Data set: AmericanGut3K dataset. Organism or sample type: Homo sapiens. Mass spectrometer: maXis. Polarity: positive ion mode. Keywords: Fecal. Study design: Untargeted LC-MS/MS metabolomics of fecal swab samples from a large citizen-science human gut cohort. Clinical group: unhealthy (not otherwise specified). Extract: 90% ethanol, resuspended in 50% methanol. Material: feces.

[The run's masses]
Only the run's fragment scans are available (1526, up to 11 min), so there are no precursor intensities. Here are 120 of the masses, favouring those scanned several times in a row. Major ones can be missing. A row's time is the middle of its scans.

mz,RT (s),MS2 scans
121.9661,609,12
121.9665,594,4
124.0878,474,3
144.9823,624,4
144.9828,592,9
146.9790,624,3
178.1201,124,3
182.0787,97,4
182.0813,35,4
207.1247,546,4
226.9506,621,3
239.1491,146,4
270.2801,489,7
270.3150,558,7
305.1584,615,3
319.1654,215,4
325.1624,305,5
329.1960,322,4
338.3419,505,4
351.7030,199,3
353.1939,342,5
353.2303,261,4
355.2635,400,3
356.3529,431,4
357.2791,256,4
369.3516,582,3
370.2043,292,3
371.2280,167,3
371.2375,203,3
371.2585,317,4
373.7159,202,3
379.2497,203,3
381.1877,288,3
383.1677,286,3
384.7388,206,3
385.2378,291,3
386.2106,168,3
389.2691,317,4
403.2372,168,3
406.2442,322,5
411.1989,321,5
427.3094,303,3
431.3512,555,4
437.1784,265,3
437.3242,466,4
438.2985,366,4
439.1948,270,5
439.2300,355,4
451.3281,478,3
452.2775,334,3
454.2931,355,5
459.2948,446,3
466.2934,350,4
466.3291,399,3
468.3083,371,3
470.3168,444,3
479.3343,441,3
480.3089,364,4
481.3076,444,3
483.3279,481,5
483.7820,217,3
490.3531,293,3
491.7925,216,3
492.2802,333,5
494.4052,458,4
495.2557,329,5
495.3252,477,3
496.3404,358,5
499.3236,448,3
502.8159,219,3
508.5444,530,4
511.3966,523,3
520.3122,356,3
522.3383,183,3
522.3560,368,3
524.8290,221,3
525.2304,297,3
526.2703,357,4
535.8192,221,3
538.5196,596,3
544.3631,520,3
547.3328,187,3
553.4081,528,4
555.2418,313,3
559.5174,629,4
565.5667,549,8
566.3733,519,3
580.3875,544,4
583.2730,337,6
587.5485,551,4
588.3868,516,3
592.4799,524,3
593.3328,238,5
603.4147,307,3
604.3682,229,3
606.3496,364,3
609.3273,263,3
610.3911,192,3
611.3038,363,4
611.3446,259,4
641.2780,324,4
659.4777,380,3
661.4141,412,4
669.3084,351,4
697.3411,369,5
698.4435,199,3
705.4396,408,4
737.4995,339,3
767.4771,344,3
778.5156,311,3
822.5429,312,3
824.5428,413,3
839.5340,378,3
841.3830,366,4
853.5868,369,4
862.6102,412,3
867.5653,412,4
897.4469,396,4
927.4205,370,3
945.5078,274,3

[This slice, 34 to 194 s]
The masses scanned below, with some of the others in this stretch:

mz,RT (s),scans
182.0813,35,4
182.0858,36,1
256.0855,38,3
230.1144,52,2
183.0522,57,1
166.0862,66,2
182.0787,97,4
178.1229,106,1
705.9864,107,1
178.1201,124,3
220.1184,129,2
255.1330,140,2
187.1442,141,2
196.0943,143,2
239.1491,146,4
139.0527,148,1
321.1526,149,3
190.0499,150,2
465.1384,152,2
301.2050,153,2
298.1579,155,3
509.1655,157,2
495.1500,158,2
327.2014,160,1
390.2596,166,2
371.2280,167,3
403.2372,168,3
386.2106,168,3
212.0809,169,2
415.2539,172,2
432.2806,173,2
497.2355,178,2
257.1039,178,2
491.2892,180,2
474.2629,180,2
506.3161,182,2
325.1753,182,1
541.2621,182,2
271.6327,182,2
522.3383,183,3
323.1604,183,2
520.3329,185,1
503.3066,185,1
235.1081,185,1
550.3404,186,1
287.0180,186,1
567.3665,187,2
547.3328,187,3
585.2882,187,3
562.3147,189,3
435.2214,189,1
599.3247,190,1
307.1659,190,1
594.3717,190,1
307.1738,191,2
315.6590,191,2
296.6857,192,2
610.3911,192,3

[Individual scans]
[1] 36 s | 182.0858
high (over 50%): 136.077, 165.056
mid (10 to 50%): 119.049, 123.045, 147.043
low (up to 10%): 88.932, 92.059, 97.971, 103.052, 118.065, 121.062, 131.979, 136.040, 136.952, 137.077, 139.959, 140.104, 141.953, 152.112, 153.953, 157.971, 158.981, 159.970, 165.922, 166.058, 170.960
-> No confident formula. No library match.

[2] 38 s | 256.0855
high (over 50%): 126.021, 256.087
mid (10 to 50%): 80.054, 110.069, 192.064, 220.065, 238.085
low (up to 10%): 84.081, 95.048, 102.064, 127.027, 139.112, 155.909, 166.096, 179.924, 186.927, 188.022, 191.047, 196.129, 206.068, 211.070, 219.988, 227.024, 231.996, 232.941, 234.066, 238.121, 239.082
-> Mass differences fit 2 H2O to 220.065, C5H8 to 188.022, C6H8O6 to 80.054. By mass alone: 84.081 C5H10N+. No confident formula. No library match.

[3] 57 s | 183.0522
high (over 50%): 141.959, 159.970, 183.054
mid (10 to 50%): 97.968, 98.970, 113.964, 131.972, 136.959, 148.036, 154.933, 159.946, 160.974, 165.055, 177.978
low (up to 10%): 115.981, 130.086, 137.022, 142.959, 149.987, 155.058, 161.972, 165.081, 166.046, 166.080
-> Likely inorganic or metal-containing ion.

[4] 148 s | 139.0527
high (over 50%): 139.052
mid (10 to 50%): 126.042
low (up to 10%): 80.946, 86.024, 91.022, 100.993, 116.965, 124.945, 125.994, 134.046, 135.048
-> Ion formula probably C4H12O3P+. This scan alone may not settle the call.

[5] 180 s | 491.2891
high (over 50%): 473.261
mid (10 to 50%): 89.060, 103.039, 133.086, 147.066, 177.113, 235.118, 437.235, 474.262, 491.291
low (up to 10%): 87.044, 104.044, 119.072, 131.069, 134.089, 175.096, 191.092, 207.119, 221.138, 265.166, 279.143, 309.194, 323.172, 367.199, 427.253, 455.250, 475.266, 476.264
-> Ion formula probably C28H44O5P+. This spectrum alone may not be enough to confirm it.

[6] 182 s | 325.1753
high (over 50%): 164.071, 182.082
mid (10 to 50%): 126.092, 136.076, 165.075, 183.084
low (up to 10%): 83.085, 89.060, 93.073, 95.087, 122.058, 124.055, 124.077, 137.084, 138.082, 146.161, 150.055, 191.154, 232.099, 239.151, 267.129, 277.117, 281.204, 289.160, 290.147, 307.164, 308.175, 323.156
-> Ion formula probably C16H25N2O5+. This ion alone may not settle the call.
Peak formulas, by exact mass:
- m/z 124.077 C7H10NO+
- m/z 126.092 C7H12NO+ loss of C9H13NO4
- m/z 136.076 C8H10NO+ loss of C8H15NO4
- m/z 164.071 C9H10NO2+ loss of C7H15NO3
- m/z 182.082 C9H12NO3+ loss of C7H13NO2

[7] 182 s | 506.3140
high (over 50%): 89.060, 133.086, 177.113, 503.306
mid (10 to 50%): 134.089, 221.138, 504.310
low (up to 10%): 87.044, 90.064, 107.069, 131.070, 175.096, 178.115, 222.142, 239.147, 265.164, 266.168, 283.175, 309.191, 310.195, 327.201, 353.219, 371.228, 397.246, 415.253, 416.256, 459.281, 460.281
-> Likely formula C21H44O12 ([M+NH4]+, ion C21H48NO12+). This scan alone may not settle the call.
Peak formulas, by exact mass:
- m/z 87.044 C4H7O2+
- m/z 89.060 C4H9O2+
- m/z 131.070 C6H11O3+
- m/z 177.113 C8H17O4+
- m/z 221.138 C10H21O5+
- m/z 265.164 C12H25O6+
- m/z 283.175 C12H27O7+
- m/z 415.253 C18H39O10+ loss of C3H9NO2
- m/z 459.281 C20H43O11+ loss of CH5NO

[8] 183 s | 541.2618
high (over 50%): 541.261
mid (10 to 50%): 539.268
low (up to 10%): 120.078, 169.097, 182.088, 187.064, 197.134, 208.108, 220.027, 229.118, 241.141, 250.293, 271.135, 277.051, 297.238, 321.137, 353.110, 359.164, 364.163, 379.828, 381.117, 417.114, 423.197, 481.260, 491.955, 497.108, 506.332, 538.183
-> Ion formula probably C22H46KO12+. This ion alone may not settle the call.

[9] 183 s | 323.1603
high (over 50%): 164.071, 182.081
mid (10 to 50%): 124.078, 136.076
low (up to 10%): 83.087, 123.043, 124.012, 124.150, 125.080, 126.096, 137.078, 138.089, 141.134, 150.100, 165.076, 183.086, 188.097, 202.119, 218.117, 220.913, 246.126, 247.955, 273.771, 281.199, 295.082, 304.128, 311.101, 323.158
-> Ion formula probably C16H23N2O5+.
Peak formulas, by exact mass:
- m/z 136.076 C8H10NO+ loss of C8H13NO4
- m/z 164.071 C9H10NO2+ loss of C7H13NO3
- m/z 182.081 C9H12NO3+ loss of C7H11NO2
- m/z 323.158 precursor

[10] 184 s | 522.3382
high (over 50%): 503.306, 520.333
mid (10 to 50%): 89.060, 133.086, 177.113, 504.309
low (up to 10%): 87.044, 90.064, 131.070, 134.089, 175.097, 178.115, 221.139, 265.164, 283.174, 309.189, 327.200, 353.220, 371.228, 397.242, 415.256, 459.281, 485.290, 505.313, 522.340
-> [M+NH4]+ of C22H46O12; best candidate, uncertain: undecaethylene glycol, OCCOCCOCCOCCOCCOCCOCCOCCOCCOCCOCCO. What was isolated is the M+2 isotope of that ion.

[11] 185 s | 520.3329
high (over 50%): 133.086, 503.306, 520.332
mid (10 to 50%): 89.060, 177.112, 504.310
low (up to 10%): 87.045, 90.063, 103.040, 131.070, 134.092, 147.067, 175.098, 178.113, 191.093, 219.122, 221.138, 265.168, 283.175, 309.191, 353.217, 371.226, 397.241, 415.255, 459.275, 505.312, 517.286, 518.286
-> [M+NH4]+ of C22H46O12, probably undecaethylene glycol, OCCOCCOCCOCCOCCOCCOCCOCCOCCOCCOCCO. Likely class: Organooxygen compounds.
Peak formulas, by exact mass:
- m/z 87.045 C4H7O2+
- m/z 89.060 C4H9O2+ (*CCOCCO)
- m/z 103.040 C4H7O3+
- m/z 131.070 C6H11O3+
- m/z 177.112 C8H17O4+ (*CCOCCOCCOCCO)
- m/z 221.138 C10H21O5+ (*CCOCCOCCOCCOCCO)
- m/z 503.306 C22H47O12+ loss of NH3
- m/z 520.332 precursor
Possible structures for C22H46O12 [M+NH4]+ (probability):
- undecaethylene glycol, OCCOCCOCCOCCOCCOCCOCCOCCOCCOCCOCCO (0.85)
- none of these (0.15)

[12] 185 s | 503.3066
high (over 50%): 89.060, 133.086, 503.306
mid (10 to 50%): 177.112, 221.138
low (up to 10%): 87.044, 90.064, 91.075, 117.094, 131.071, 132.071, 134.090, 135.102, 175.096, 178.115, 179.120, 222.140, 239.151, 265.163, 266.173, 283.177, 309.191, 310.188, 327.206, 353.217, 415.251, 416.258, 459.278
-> Elutes with scan 11, and together they fit one molecule, C22H46O12, as [M+NH4]+ there and [M+H]+ here. C22H46O12, seen as [M+H]+. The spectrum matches undecaethylene glycol, OCCOCCOCCOCCOCCOCCOCCOCCOCCOCCOCCO (MSI level 2). Belongs to Organic oxygen compounds > Organooxygen compounds.
Peak formulas, by exact mass:
- m/z 87.044 C4H7O2+
- m/z 89.060 C4H9O2+ (*CCOCCO)
- m/z 131.071 C6H11O3+
- m/z 135.102 C6H15O3+ (*CCOCCOCCO)
- m/z 175.096 C8H15O4+
- m/z 177.112 C8H17O4+ (*CCOCCOCCOCCO)
- m/z 221.138 C10H21O5+ (*CCOCCOCCOCCOCCO)
- m/z 239.151 C10H23O6+ (*OCCOCCOCCOCCOCCO)
- m/z 283.177 C12H27O7+ (*OCCOCCOCCOCCOCCOCCO)
- m/z 503.306 precursor

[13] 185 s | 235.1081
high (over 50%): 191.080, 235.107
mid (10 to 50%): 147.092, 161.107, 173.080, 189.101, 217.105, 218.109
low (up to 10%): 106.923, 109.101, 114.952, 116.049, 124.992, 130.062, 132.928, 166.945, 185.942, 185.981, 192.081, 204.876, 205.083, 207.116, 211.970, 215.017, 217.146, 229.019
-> Likely formula C12H14N2O3 ([M+H]+, ion C12H15N2O3+).

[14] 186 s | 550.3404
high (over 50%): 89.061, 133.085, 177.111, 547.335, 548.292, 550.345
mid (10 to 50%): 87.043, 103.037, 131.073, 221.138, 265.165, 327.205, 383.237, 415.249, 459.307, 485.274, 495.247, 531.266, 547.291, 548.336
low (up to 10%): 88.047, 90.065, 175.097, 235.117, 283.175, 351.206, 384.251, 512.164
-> Ion formula probably C23H52NO13+. This scan alone may not settle the call.

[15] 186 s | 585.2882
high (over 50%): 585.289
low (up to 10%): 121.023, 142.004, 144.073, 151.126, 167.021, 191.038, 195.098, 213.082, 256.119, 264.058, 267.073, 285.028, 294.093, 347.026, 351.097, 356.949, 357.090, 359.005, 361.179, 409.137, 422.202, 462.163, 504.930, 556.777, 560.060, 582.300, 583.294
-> Ion formula probably C24H50KO13+. This scan alone may not settle the call.

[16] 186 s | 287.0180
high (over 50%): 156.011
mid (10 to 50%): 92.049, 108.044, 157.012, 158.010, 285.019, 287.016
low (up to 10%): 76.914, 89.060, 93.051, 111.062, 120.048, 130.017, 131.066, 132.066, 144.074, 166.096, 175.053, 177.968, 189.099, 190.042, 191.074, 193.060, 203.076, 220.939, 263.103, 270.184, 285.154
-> By mass alone: 89.060 C4H9O2+. No confident formula. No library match.

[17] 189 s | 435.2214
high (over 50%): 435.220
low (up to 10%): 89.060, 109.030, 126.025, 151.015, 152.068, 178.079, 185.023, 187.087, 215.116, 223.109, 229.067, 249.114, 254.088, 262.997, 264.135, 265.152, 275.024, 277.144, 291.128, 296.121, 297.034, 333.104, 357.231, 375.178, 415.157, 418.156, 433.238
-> Ion formula probably C18H36NaO10+. This ion alone may not settle the call.

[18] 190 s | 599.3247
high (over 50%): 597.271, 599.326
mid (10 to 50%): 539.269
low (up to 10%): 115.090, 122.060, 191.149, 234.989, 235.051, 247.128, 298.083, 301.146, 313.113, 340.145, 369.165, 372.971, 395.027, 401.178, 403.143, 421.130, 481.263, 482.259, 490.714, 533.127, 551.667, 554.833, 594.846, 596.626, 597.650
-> Ion formula probably C25H52NaO14+. This ion alone may not settle the call.

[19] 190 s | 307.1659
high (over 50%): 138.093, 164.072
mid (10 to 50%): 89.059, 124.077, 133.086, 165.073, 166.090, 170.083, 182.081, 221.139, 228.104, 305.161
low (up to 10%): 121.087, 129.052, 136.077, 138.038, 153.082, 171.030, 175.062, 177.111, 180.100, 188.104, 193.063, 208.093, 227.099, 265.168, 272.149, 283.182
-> Likely formula C16H22N2O4 ([M+H]+, ion C16H23N2O4+). This scan alone may not settle the call.
Peak formulas, by exact mass:
- m/z 121.087 C5H13O3+ loss of C11H10N2O
- m/z 124.077 C7H10NO+ loss of C9H13NO3
- m/z 136.077 C8H10NO+ loss of C8H13NO3
- m/z 164.072 C9H10NO2+ loss of C7H13NO2
- m/z 182.081 C9H12NO3+ loss of C7H11NO

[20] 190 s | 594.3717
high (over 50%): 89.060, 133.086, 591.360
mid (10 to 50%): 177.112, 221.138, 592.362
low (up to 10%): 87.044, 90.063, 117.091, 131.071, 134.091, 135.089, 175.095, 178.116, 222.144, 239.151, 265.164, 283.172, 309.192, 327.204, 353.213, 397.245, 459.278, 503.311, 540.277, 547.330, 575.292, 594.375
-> Likely formula C25H52O14 ([M+NH4]+, ion C25H56NO14+). Likely class: Organooxygen compounds.
Peak formulas, by exact mass:
- m/z 87.044 C4H7O2+
- m/z 89.060 C4H9O2+
- m/z 131.071 C6H11O3+
- m/z 177.112 C8H17O4+
- m/z 221.138 C10H21O5+
- m/z 265.164 C12H25O6+
- m/z 309.192 C14H29O7+
- m/z 547.330 C24H51O13+ loss of CH5NO
- m/z 594.375 precursor
Possible structures for C25H52O14 [M+NH4]+ (probability):
- OCCOCCOCCOCCOCCOCCOCCOCCOCCOCCOCCOCCOCO (in silico) (0.08)
- OCCOCCOCCOCCOCCOCCOCCOCCOCCOCCOCCOCC(O)CO (in silico) (0.05)
- none of these (0.87)

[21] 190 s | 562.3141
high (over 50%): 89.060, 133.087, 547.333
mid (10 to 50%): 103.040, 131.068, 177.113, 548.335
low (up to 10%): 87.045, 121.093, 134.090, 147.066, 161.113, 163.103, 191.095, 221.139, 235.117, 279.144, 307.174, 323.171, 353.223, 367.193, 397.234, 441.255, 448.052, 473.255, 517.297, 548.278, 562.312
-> By mass alone: 103.040 C4H7O3+, 89.060 C4H9O2+, 87.045 C4H7O2+. Commonly read as 89.060 (polyethylene glycol unit), though other structures fit. No confident formula. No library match.

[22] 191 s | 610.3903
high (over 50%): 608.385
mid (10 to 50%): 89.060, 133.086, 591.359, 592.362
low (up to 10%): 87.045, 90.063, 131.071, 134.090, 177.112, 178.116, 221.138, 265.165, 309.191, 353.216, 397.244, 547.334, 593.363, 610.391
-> [M+NH4]+ of C26H54O14; best candidate, uncertain: HO-PEG13-OH, OCCOCCOCCOCCOCCOCCOCCOCCOCCOCCOCCOCCOCCO. What was isolated is the M+2 isotope of that ion.

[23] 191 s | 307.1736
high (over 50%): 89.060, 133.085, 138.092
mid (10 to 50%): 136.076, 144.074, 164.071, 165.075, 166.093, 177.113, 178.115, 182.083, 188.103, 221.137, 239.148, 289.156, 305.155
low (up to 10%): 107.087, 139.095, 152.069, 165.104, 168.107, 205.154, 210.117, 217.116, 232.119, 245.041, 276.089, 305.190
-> By mass alone: 89.060 C4H9O2+. Commonly read as 89.060 (polyethylene glycol unit), though other structures fit. No confident formula. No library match.

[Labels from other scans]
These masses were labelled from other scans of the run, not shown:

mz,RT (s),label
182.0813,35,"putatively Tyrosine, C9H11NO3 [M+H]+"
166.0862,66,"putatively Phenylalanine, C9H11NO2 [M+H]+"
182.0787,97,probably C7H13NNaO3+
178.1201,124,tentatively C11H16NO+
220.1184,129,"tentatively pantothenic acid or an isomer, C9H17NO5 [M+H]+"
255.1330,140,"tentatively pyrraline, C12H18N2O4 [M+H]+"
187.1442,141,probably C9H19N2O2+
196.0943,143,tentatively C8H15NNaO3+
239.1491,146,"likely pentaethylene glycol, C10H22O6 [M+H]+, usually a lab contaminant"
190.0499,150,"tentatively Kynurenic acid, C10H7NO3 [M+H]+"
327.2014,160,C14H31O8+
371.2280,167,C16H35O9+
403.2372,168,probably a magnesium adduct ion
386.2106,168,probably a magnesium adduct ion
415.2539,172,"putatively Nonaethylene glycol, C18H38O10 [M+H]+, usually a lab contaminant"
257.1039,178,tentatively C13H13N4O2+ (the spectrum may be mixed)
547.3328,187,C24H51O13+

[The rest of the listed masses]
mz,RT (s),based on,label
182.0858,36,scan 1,no label
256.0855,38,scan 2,no label
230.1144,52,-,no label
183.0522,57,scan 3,probably an inorganic or metal-containing ion
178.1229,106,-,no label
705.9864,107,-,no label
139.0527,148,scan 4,tentatively C4H12O3P+
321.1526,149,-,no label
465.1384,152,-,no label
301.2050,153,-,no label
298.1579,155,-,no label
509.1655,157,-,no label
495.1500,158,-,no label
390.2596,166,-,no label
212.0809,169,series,"probably a PEG-type polymer or detergent, one of a series with steps of C2H4O"
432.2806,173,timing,"probably [M+NH4]+ of the molecule that gives 415.2539 (putatively Nonaethylene glycol), usually a lab contaminant"
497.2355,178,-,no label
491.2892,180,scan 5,tentatively C28H44O5P+
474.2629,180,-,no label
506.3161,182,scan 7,probably C21H44O12 [M+NH4]+
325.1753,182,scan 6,tentatively C16H25N2O5+
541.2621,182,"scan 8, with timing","probably [M+K]+ of the molecule that gives 503.3066 (putatively undecaethylene glycol), usually a lab contaminant"
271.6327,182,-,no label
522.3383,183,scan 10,perhaps an isotope peak of C22H50NO12+
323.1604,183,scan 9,tentatively C16H23N2O5+
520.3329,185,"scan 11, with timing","probably [M+NH4]+ of the molecule that gives 503.3066 (putatively undecaethylene glycol), usually a lab contaminant"
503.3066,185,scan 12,"putatively undecaethylene glycol, C22H46O12 [M+H]+, usually a lab contaminant"
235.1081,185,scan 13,probably C12H14N2O3 [M+H]+
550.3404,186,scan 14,tentatively C23H52NO13+
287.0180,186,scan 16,no label
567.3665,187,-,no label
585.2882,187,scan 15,tentatively C24H50KO13+
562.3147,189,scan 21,no label
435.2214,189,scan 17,tentatively C18H36NaO10+
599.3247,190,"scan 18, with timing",probably [M+Na]+ of the molecule that gives 594.3717 (C25H52O14)
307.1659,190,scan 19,probably C16H22N2O4 [M+H]+
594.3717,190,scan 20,probably C25H52O14 [M+NH4]+
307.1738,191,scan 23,no label
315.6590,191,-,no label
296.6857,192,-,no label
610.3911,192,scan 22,perhaps an isotope peak of C26H58NO14+

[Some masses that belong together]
- At 172 s, 2 masses probably come from one molecule, putatively Nonaethylene glycol (C18H38O10), usually a lab contaminant: 415.2539 [M+H]+ and 432.2806 [M+NH4]+.
- At 185 s, 3 masses probably come from one molecule, putatively undecaethylene glycol (C22H46O12), usually a lab contaminant: 503.3066 [M+H]+, 520.3329 [M+NH4]+ and 541.2621 [M+K]+.
- At 190 s, 2 masses probably come from one molecule, C25H52O14: 594.3717 [M+NH4]+ and 599.3247 [M+Na]+.